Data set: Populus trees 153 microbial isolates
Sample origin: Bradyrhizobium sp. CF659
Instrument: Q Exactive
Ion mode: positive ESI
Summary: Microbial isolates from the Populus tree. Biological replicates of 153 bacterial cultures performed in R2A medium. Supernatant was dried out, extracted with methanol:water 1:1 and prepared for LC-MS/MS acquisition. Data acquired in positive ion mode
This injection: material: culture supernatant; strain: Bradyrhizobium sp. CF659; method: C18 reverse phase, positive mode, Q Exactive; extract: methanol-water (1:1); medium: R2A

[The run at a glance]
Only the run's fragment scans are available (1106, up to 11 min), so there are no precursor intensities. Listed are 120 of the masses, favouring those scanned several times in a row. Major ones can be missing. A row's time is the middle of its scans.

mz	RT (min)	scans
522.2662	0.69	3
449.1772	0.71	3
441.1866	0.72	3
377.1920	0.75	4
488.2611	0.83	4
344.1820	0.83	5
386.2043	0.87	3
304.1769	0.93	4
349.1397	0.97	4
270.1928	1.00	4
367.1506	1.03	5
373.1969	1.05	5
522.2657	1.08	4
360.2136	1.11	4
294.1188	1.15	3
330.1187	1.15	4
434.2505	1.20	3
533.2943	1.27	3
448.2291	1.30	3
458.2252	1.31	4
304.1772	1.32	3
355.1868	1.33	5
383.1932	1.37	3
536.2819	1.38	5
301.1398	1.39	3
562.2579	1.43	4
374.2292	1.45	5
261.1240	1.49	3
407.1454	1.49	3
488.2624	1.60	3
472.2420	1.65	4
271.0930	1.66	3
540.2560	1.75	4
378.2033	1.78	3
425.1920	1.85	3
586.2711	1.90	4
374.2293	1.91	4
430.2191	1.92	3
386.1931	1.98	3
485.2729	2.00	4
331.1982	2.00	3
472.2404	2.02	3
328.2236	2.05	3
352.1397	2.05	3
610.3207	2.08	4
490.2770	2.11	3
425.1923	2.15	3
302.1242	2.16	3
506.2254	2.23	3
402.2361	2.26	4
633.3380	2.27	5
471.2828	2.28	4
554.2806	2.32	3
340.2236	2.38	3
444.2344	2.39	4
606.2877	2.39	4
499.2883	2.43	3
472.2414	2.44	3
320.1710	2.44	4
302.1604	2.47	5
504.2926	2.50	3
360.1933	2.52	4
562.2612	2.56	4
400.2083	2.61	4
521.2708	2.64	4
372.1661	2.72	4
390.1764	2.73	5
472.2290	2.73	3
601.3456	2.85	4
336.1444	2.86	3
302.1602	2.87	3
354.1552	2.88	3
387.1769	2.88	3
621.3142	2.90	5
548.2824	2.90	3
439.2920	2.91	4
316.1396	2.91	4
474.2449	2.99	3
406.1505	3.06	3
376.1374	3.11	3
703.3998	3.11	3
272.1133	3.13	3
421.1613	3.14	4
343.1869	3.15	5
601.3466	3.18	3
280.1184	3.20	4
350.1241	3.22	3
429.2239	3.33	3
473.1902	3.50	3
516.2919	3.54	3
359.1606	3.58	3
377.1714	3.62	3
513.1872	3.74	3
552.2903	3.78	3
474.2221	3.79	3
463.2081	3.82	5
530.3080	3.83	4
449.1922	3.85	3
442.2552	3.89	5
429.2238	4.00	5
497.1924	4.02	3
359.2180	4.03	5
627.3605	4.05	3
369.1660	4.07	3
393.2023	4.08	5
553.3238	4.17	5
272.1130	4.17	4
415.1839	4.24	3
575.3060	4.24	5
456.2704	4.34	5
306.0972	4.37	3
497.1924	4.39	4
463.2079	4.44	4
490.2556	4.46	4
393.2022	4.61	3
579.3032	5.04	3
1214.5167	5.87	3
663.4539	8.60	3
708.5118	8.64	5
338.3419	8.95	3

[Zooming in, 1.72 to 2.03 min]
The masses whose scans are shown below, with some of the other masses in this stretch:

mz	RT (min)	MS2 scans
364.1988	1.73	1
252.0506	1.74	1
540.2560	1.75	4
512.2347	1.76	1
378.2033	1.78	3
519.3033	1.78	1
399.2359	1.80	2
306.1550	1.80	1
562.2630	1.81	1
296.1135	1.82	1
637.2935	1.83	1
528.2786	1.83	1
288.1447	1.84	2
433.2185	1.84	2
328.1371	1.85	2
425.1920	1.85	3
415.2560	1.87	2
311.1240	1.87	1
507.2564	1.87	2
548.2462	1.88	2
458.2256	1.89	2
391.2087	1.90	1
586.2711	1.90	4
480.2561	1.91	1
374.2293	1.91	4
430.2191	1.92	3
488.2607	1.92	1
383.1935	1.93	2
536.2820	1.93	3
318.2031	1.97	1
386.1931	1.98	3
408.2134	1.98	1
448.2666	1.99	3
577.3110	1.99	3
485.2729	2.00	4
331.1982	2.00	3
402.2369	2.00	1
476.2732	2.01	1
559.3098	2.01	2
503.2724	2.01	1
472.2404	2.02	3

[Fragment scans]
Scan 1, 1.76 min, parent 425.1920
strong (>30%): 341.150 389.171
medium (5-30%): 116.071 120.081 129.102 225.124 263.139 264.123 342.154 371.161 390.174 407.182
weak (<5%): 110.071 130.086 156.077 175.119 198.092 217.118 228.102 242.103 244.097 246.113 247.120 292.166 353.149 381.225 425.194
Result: Likely formula C20H28N2O8 ([M+H]+, ion C20H29N2O8+). Class: Carboxylic acids and derivatives.
Annotated peaks:
  m/z 116.071 C5H10NO2+
  m/z 120.081 C8H10N+
  m/z 198.092 C13H12NO+
  m/z 225.124 C11H17N2O3+
  m/z 246.113 C14H16NO3+
  m/z 263.139 C14H19N2O3+
  m/z 264.123 C14H18NO4+
  m/z 341.150 C19H21N2O4+
  m/z 371.161 C20H23N2O5+
  m/z 389.171 C20H25N2O6+
  m/z 407.182 C20H27N2O7+
  m/z 425.194 C20H29N2O8+ precursor
Possible structures for C20H28N2O8 [M+H]+ (probability):
  O=C(CNC(Cc1ccccc1)C(=O)N1CCCC1C(=O)O)C(O)C(O)C(O)CO (in silico), p=0.16
  O=C(O)C1CCCN1C(=O)C(Cc1ccccc1)NCC1(O)OC(CO)C(O)C1O (in silico), p=0.03
  none of these, p=0.81

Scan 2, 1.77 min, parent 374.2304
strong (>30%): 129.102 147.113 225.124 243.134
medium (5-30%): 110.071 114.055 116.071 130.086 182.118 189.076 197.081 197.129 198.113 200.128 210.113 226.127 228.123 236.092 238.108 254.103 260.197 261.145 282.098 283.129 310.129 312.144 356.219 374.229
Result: Likely formula C17H31N3O6 ([M+H]+, ion C17H32N3O6+).
Annotated peaks:
  m/z 110.071 C5H8N3+
  m/z 114.055 C5H8NO2+
  m/z 116.071 C5H10NO2+
  m/z 130.086 C6H12NO2+
  m/z 147.113 C6H15N2O2+
  m/z 182.118 C10H16NO2+
  m/z 189.076 C8H13O5+
  m/z 197.081 C10H13O4+
  m/z 197.129 C10H17N2O2+
  m/z 198.113 C10H16NO3+
  m/z 200.128 C10H18NO3+
  m/z 210.113 C11H16NO3+
  m/z 225.124 C11H17N2O3+
  m/z 228.123 C11H18NO4+
  m/z 243.134 C11H19N2O4+
  m/z 260.197 C12H26N3O3+
  m/z 261.145 C11H21N2O5+
  m/z 356.219 C17H30N3O5+
  m/z 374.229 C17H32N3O6+ precursor

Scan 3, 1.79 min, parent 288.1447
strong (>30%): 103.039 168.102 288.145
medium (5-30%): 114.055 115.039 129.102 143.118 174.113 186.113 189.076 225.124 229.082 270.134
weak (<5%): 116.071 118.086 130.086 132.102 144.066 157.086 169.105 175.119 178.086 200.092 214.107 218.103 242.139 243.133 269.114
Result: Likely formula C13H21NO6 ([M+H]+, ion C13H22NO6+). Class: Carboxylic acids and derivatives.
Annotated peaks:
  m/z 103.039 C4H7O3+
  m/z 114.055 C5H8NO2+
  m/z 115.039 C5H7O3+
  m/z 118.086 C5H12NO2+
  m/z 157.086 C8H13O3+
  m/z 168.102 C9H14NO2+
  m/z 174.113 C8H16NO3+
  m/z 186.113 C9H16NO3+
  m/z 189.076 C8H13O5+
  m/z 200.092 C9H14NO4+
  m/z 214.107 C10H16NO4+
  m/z 242.139 C12H20NO4+
  m/z 270.134 C13H20NO5+
  m/z 288.145 C13H22NO6+ precursor

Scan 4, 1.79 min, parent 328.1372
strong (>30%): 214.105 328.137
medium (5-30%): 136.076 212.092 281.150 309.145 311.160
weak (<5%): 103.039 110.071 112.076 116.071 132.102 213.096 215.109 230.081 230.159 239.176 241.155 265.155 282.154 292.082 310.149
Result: Likely formula C13H23NO7 ([M+Na]+, ion C13H23NNaO7+). Another ion of the same compound would help confirm this.
Annotated peaks:
  m/z 136.076 C8H10NO+
  m/z 212.092 C10H14NO4+
  m/z 214.105 C8H17NNaO4+
  m/z 328.137 C13H23NNaO7+ precursor

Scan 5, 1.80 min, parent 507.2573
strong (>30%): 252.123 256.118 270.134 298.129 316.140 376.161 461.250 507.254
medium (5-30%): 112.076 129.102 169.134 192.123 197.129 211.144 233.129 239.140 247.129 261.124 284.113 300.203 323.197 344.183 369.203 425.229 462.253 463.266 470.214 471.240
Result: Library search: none. Candidate ion formulas, none certain: C23H35N6O7+, score 0.17. Neutral losses: CO2 to 463.266. By mass alone: 169.134 C9H17N2O+, 112.076 C6H10NO+.

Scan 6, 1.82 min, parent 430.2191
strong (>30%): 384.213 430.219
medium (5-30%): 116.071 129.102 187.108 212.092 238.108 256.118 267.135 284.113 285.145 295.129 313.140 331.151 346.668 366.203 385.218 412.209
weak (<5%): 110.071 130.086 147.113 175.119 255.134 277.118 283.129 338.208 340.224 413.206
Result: Likely formula C19H31N3O8 ([M+H]+, ion C19H32N3O8+). Class: Carboxylic acids and derivatives.
Annotated peaks:
  m/z 110.071 C5H8N3+
  m/z 116.071 C5H10NO2+
  m/z 130.086 C6H12NO2+
  m/z 147.113 C6H15N2O2+
  m/z 187.108 C8H15N2O3+
  m/z 212.092 C10H14NO4+
  m/z 238.108 C12H16NO4+
  m/z 255.134 C12H19N2O4+
  m/z 256.118 C12H18NO5+
  m/z 267.135 C13H19N2O4+
  m/z 283.129 C13H19N2O5+
  m/z 284.113 C13H18NO6+
  m/z 285.145 C13H21N2O5+
  m/z 295.129 C14H19N2O5+
  m/z 313.140 C14H21N2O6+
  m/z 331.151 C14H23N2O7+
  m/z 338.208 C17H28N3O4+
  m/z 340.224 C17H30N3O4+
  m/z 366.203 C18H28N3O5+
  m/z 384.213 C18H30N3O6+
  m/z 412.209 C19H30N3O7+
  m/z 430.219 C19H32N3O8+ precursor

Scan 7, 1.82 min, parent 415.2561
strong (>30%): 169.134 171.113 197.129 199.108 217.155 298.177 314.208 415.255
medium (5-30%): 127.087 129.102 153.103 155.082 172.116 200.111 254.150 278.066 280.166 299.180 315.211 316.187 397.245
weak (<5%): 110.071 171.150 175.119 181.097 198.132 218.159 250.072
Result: Likely formula C19H34N4O6 ([M+H]+, ion C19H35N4O6+). Class: Polypeptides.
Annotated peaks:
  m/z 110.071 C5H8N3+
  m/z 127.087 C6H11N2O+
  m/z 153.103 C8H13N2O+
  m/z 155.082 C7H11N2O2+
  m/z 169.134 C9H17N2O+
  m/z 171.113 C8H15N2O2+
  m/z 171.150 C9H19N2O+
  m/z 175.119 C6H15N4O2+
  m/z 197.129 C10H17N2O2+
  m/z 199.108 C9H15N2O3+
  m/z 217.155 C10H21N2O3+
  m/z 254.150 C12H20N3O3+
  m/z 280.166 C14H22N3O3+
  m/z 298.177 C14H24N3O4+
  m/z 314.208 C15H28N3O4+
  m/z 316.187 C14H26N3O5+
  m/z 397.245 C19H33N4O5+
  m/z 415.255 C19H35N4O6+ precursor
Possible structures for C19H34N4O6 [M+H]+ (probability):
  CC(C)C(NC(=O)C(NC(=O)C1CCCN1C(=O)C(N)C(C)O)C(C)C)C(=O)O (in silico), p=0.18
  none of these, p=0.82

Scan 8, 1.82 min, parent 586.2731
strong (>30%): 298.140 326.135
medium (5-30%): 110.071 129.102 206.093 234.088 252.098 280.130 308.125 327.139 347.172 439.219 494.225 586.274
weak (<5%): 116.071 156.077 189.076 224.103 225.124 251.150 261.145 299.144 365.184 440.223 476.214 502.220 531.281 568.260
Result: Ion formula probably C25H40N5O11+. Another ion of the same compound would help confirm this.
Annotated peaks:
  m/z 110.071 C5H8N3+
  m/z 206.093 C10H12N3O2+
  m/z 234.088 C11H12N3O3+
  m/z 252.098 C11H14N3O4+
  m/z 280.130 C13H18N3O4+
  m/z 298.140 C13H20N3O5+
  m/z 308.125 C14H18N3O5+
  m/z 326.135 C14H20N3O6+
  m/z 347.172 C17H23N4O4+
  m/z 494.225 C22H32N5O8+
  m/z 586.274 C25H40N5O11+ precursor

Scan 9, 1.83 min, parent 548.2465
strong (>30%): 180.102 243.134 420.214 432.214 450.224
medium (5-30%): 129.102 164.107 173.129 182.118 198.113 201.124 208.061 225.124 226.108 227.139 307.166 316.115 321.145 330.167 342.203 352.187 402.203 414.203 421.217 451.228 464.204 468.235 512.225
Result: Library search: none. Candidate ion formulas, none certain: C24H34N7O8+, score 0.18. Neutral losses: 2 H2O to 512.225. By mass alone: 173.129 C8H17N2O2+, 164.107 C10H14NO+.

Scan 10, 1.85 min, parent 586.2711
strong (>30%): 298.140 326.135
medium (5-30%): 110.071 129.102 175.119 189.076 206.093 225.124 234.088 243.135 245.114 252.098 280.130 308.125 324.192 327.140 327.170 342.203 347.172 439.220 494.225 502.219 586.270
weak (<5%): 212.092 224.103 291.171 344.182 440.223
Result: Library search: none. Candidate ion formulas, none certain: C25H40N5O11+, score 0.19. By mass alone: 110.071 C5H8N3+.

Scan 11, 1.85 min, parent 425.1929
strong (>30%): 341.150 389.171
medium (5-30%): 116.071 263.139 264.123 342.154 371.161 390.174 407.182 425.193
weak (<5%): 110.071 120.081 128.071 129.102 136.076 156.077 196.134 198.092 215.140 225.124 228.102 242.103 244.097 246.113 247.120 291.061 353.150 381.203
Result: Likely formula C20H28N2O8 ([M+H]+, ion C20H29N2O8+). Class: Carboxylic acids and derivatives.
Annotated peaks:
  m/z 116.071 C5H10NO2+
  m/z 120.081 C8H10N+
  m/z 136.076 C8H10NO+
  m/z 263.139 C14H19N2O3+
  m/z 264.123 C14H18NO4+
  m/z 341.150 C19H21N2O4+
  m/z 371.161 C20H23N2O5+
  m/z 389.171 C20H25N2O6+
  m/z 407.182 C20H27N2O7+
  m/z 425.193 C20H29N2O8+ precursor
Possible structures for C20H28N2O8 [M+H]+ (probability):
  O=C(CNC(Cc1ccccc1)C(=O)N1CCCC1C(=O)O)C(O)C(O)C(O)CO (in silico), p=0.16
  O=C(O)C1CCCN1C(=O)C(Cc1ccccc1)NCC1(O)OC(CO)C(O)C1O (in silico), p=0.03
  none of these, p=0.81

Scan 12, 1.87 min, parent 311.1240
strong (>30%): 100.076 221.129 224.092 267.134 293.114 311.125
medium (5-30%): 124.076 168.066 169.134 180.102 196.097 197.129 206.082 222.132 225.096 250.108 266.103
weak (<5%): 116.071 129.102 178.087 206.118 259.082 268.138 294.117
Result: Likely formula C14H18N2O6 ([M+H]+, ion C14H19N2O6+).
Annotated peaks:
  m/z 100.076 C5H10NO+
  m/z 124.076 C7H10NO+
  m/z 168.066 C8H10NO3+
  m/z 180.102 C10H14NO2+
  m/z 196.097 C10H14NO3+
  m/z 197.129 C10H17N2O2+
  m/z 206.082 C11H12NO3+
  m/z 221.129 C12H17N2O2+
  m/z 224.092 C11H14NO4+
  m/z 250.108 C13H16NO4+
  m/z 266.103 C13H16NO5+
  m/z 267.134 C13H19N2O4+
  m/z 293.114 C14H17N2O5+
  m/z 311.125 C14H19N2O6+ precursor

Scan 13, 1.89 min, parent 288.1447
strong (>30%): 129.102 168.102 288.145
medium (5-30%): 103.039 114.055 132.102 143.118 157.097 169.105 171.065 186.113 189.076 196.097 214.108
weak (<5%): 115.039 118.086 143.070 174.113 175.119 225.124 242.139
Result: Likely formula C13H21NO6 ([M+H]+, ion C13H22NO6+).
Annotated peaks:
  m/z 103.039 C4H7O3+
  m/z 114.055 C5H8NO2+
  m/z 132.102 C6H14NO2+
  m/z 143.070 C7H11O3+
  m/z 168.102 C9H14NO2+
  m/z 171.065 C8H11O4+
  m/z 186.113 C9H16NO3+
  m/z 189.076 C8H13O5+
  m/z 196.097 C10H14NO3+
  m/z 214.108 C10H16NO4+
  m/z 288.145 C13H22NO6+ precursor

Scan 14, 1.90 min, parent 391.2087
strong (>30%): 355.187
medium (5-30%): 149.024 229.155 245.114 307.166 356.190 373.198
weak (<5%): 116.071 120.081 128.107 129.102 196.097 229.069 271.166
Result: Likely formula C17H30N2O8 ([M+H]+, ion C17H31N2O8+). Class: Carboxylic acids and derivatives. A better scan would help confirm this.
Annotated peaks:
  m/z 116.071 C5H10NO2+
  m/z 149.024 C8H5O3+
  m/z 229.155 C11H21N2O3+
  m/z 245.114 C10H17N2O5+
  m/z 307.166 C16H23N2O4+
  m/z 355.187 C17H27N2O6+
  m/z 373.198 C17H29N2O7+

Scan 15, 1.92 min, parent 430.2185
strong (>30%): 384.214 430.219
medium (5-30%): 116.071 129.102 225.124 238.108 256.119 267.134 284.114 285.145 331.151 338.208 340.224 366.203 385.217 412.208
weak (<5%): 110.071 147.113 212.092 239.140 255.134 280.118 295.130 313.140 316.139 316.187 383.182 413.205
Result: Likely formula C19H31N3O8 ([M+H]+, ion C19H32N3O8+). Class: Carboxylic acids and derivatives.
Annotated peaks:
  m/z 110.071 C5H8N3+
  m/z 116.071 C5H10NO2+
  m/z 147.113 C6H15N2O2+
  m/z 225.124 C11H17N2O3+
  m/z 238.108 C12H16NO4+
  m/z 255.134 C12H19N2O4+
  m/z 256.119 C12H18NO5+
  m/z 267.134 C13H19N2O4+
  m/z 280.118 C14H18NO5+
  m/z 284.114 C13H18NO6+
  m/z 285.145 C13H21N2O5+
  m/z 313.140 C14H21N2O6+
  m/z 331.151 C14H23N2O7+
  m/z 338.208 C17H28N3O4+
  m/z 340.224 C17H30N3O4+
  m/z 366.203 C18H28N3O5+
  m/z 384.214 C18H30N3O6+
  m/z 412.208 C19H30N3O7+
  m/z 430.219 C19H32N3O8+ precursor

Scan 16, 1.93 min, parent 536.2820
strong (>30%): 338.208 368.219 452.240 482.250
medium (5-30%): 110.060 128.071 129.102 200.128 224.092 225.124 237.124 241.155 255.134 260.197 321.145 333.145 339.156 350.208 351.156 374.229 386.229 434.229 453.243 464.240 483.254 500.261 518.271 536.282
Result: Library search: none. No confident formula. Neutral losses: H2O to 518.271, 2 H2O to 500.261, 3 H2O to 482.250. By mass alone: 128.071 C6H10NO2+, 110.060 C6H8NO+.

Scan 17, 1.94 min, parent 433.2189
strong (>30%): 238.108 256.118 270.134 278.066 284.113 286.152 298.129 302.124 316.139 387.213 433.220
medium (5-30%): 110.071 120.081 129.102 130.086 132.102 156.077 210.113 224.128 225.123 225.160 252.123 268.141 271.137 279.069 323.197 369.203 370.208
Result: Likely formula C20H28N6O5 ([M+H]+, ion C20H29N6O5+). A better scan would help confirm this.
Annotated peaks:
  m/z 110.071 C5H8N3+
  m/z 120.081 C8H10N+
  m/z 130.086 C6H12NO2+
  m/z 132.102 C6H14NO2+
  m/z 156.077 C6H10N3O2+
  m/z 210.113 C11H16NO3+
  m/z 224.128 C12H18NO3+
  m/z 225.123 C11H17N2O3+
  m/z 225.160 C12H21N2O2+
  m/z 238.108 C12H16NO4+
  m/z 252.123 C13H18NO4+
  m/z 256.118 C12H18NO5+
  m/z 268.141 C11H18N5O3+
  m/z 284.113 C14H14N5O2+
  m/z 286.152 C11H20N5O4+
  m/z 302.124 C14H16N5O3+
  m/z 316.139 C15H18N5O3+
  m/z 369.203 C19H25N6O2+
  m/z 387.213 C19H27N6O3+
  m/z 433.220 C20H29N6O5+ precursor

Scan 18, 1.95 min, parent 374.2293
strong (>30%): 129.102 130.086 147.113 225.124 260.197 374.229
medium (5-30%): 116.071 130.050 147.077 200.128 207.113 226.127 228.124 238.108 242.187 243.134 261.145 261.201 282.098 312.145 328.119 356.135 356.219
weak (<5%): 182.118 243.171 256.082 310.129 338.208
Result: Likely formula C17H31N3O6 ([M+H]+, ion C17H32N3O6+).
Annotated peaks:
  m/z 116.071 C5H10NO2+
  m/z 130.050 C5H8NO3+
  m/z 130.086 C6H12NO2+
  m/z 147.077 C5H11N2O3+
  m/z 147.113 C6H15N2O2+
  m/z 182.118 C10H16NO2+
  m/z 200.128 C10H18NO3+
  m/z 225.124 C11H17N2O3+
  m/z 228.124 C11H18NO4+
  m/z 242.187 C12H24N3O2+
  m/z 243.134 C11H19N2O4+
  m/z 243.171 C12H23N2O3+
  m/z 260.197 C12H26N3O3+
  m/z 261.145 C11H21N2O5+
  m/z 338.208 C17H28N3O4+
  m/z 356.219 C17H30N3O5+
  m/z 374.229 C17H32N3O6+ precursor

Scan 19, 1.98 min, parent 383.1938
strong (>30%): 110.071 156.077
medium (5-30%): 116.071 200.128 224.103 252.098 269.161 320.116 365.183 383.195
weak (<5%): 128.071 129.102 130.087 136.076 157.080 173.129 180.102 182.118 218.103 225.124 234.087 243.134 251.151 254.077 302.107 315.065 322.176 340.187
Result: Likely formula C17H26N4O6 ([M+H]+, ion C17H27N4O6+). Class: Carboxylic acids and derivatives.
Annotated peaks:
  m/z 110.071 C5H8N3+
  m/z 116.071 C5H10NO2+
  m/z 128.071 C6H10NO2+
  m/z 130.087 C6H12NO2+
  m/z 156.077 C6H10N3O2+
  m/z 173.129 C8H17N2O2+
  m/z 200.128 C10H18NO3+
  m/z 224.103 C10H14N3O3+
  m/z 225.124 C11H17N2O3+
  m/z 234.087 C11H12N3O3+
  m/z 252.098 C11H14N3O4+
  m/z 254.077 C10H12N3O5+
  m/z 269.161 C12H21N4O3+
  m/z 322.176 C16H24N3O4+
  m/z 365.183 C17H25N4O5+
  m/z 383.195 C17H27N4O6+ precursor

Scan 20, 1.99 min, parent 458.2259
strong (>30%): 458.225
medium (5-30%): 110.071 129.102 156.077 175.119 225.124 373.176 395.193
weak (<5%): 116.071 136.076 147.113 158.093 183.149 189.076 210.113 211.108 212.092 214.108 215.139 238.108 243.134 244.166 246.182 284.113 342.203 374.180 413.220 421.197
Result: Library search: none. Candidate ion formulas, none certain: C19H32N5O8+, score 0.18. By mass alone: 158.093 C6H12N3O2+, 156.077 C6H10N3O2+, 147.113 C6H15N2O2+, 136.076 C8H10NO+, 116.071 C5H10NO2+, 110.071 C5H8N3+.

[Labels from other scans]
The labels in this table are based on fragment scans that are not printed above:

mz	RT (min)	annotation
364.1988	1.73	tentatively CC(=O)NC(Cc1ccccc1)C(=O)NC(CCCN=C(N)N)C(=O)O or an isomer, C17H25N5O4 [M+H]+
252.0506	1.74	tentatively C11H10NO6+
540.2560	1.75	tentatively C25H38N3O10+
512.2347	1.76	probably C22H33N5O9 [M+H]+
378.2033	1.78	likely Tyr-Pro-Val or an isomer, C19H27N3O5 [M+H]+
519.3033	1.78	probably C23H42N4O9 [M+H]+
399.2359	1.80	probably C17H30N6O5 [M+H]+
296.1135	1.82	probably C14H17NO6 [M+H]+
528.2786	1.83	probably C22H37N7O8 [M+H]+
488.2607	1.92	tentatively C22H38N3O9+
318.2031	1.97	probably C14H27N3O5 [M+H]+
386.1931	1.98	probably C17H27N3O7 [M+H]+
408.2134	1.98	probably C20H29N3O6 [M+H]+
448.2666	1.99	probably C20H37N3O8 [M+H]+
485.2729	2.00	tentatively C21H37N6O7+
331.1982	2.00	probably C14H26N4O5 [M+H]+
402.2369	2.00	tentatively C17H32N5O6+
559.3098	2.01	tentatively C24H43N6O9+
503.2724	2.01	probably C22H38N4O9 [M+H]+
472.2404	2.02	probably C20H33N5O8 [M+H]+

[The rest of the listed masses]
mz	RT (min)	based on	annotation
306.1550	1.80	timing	probably [M+H]+ of the molecule that gives 328.1371 (C13H23NO7)
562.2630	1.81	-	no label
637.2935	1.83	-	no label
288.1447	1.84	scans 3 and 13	probably C13H21NO6 [M+H]+
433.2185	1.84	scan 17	probably C20H28N6O5 [M+H]+
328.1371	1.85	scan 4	probably C13H23NO7 [M+Na]+
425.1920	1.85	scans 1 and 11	probably C20H28N2O8 [M+H]+
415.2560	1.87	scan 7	probably C19H34N4O6 [M+H]+
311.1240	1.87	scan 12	probably C14H18N2O6 [M+H]+
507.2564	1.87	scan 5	no label
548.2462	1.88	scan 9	no label
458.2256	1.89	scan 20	no label
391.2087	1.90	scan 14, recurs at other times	probably C17H30N2O8 [M+H]+ (perhaps background, or a peak's tail)
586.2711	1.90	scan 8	tentatively C25H40N5O11+
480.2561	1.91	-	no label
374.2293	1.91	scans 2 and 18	probably C17H31N3O6 [M+H]+
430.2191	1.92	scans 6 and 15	probably C19H31N3O8 [M+H]+
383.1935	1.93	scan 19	probably C17H26N4O6 [M+H]+
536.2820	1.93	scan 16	no label
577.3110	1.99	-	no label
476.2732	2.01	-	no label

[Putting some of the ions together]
- At 1.85 min, 2 masses probably come from one molecule, C13H23NO7: 328.1371 [M+Na]+ and 306.1550 [M+H]+.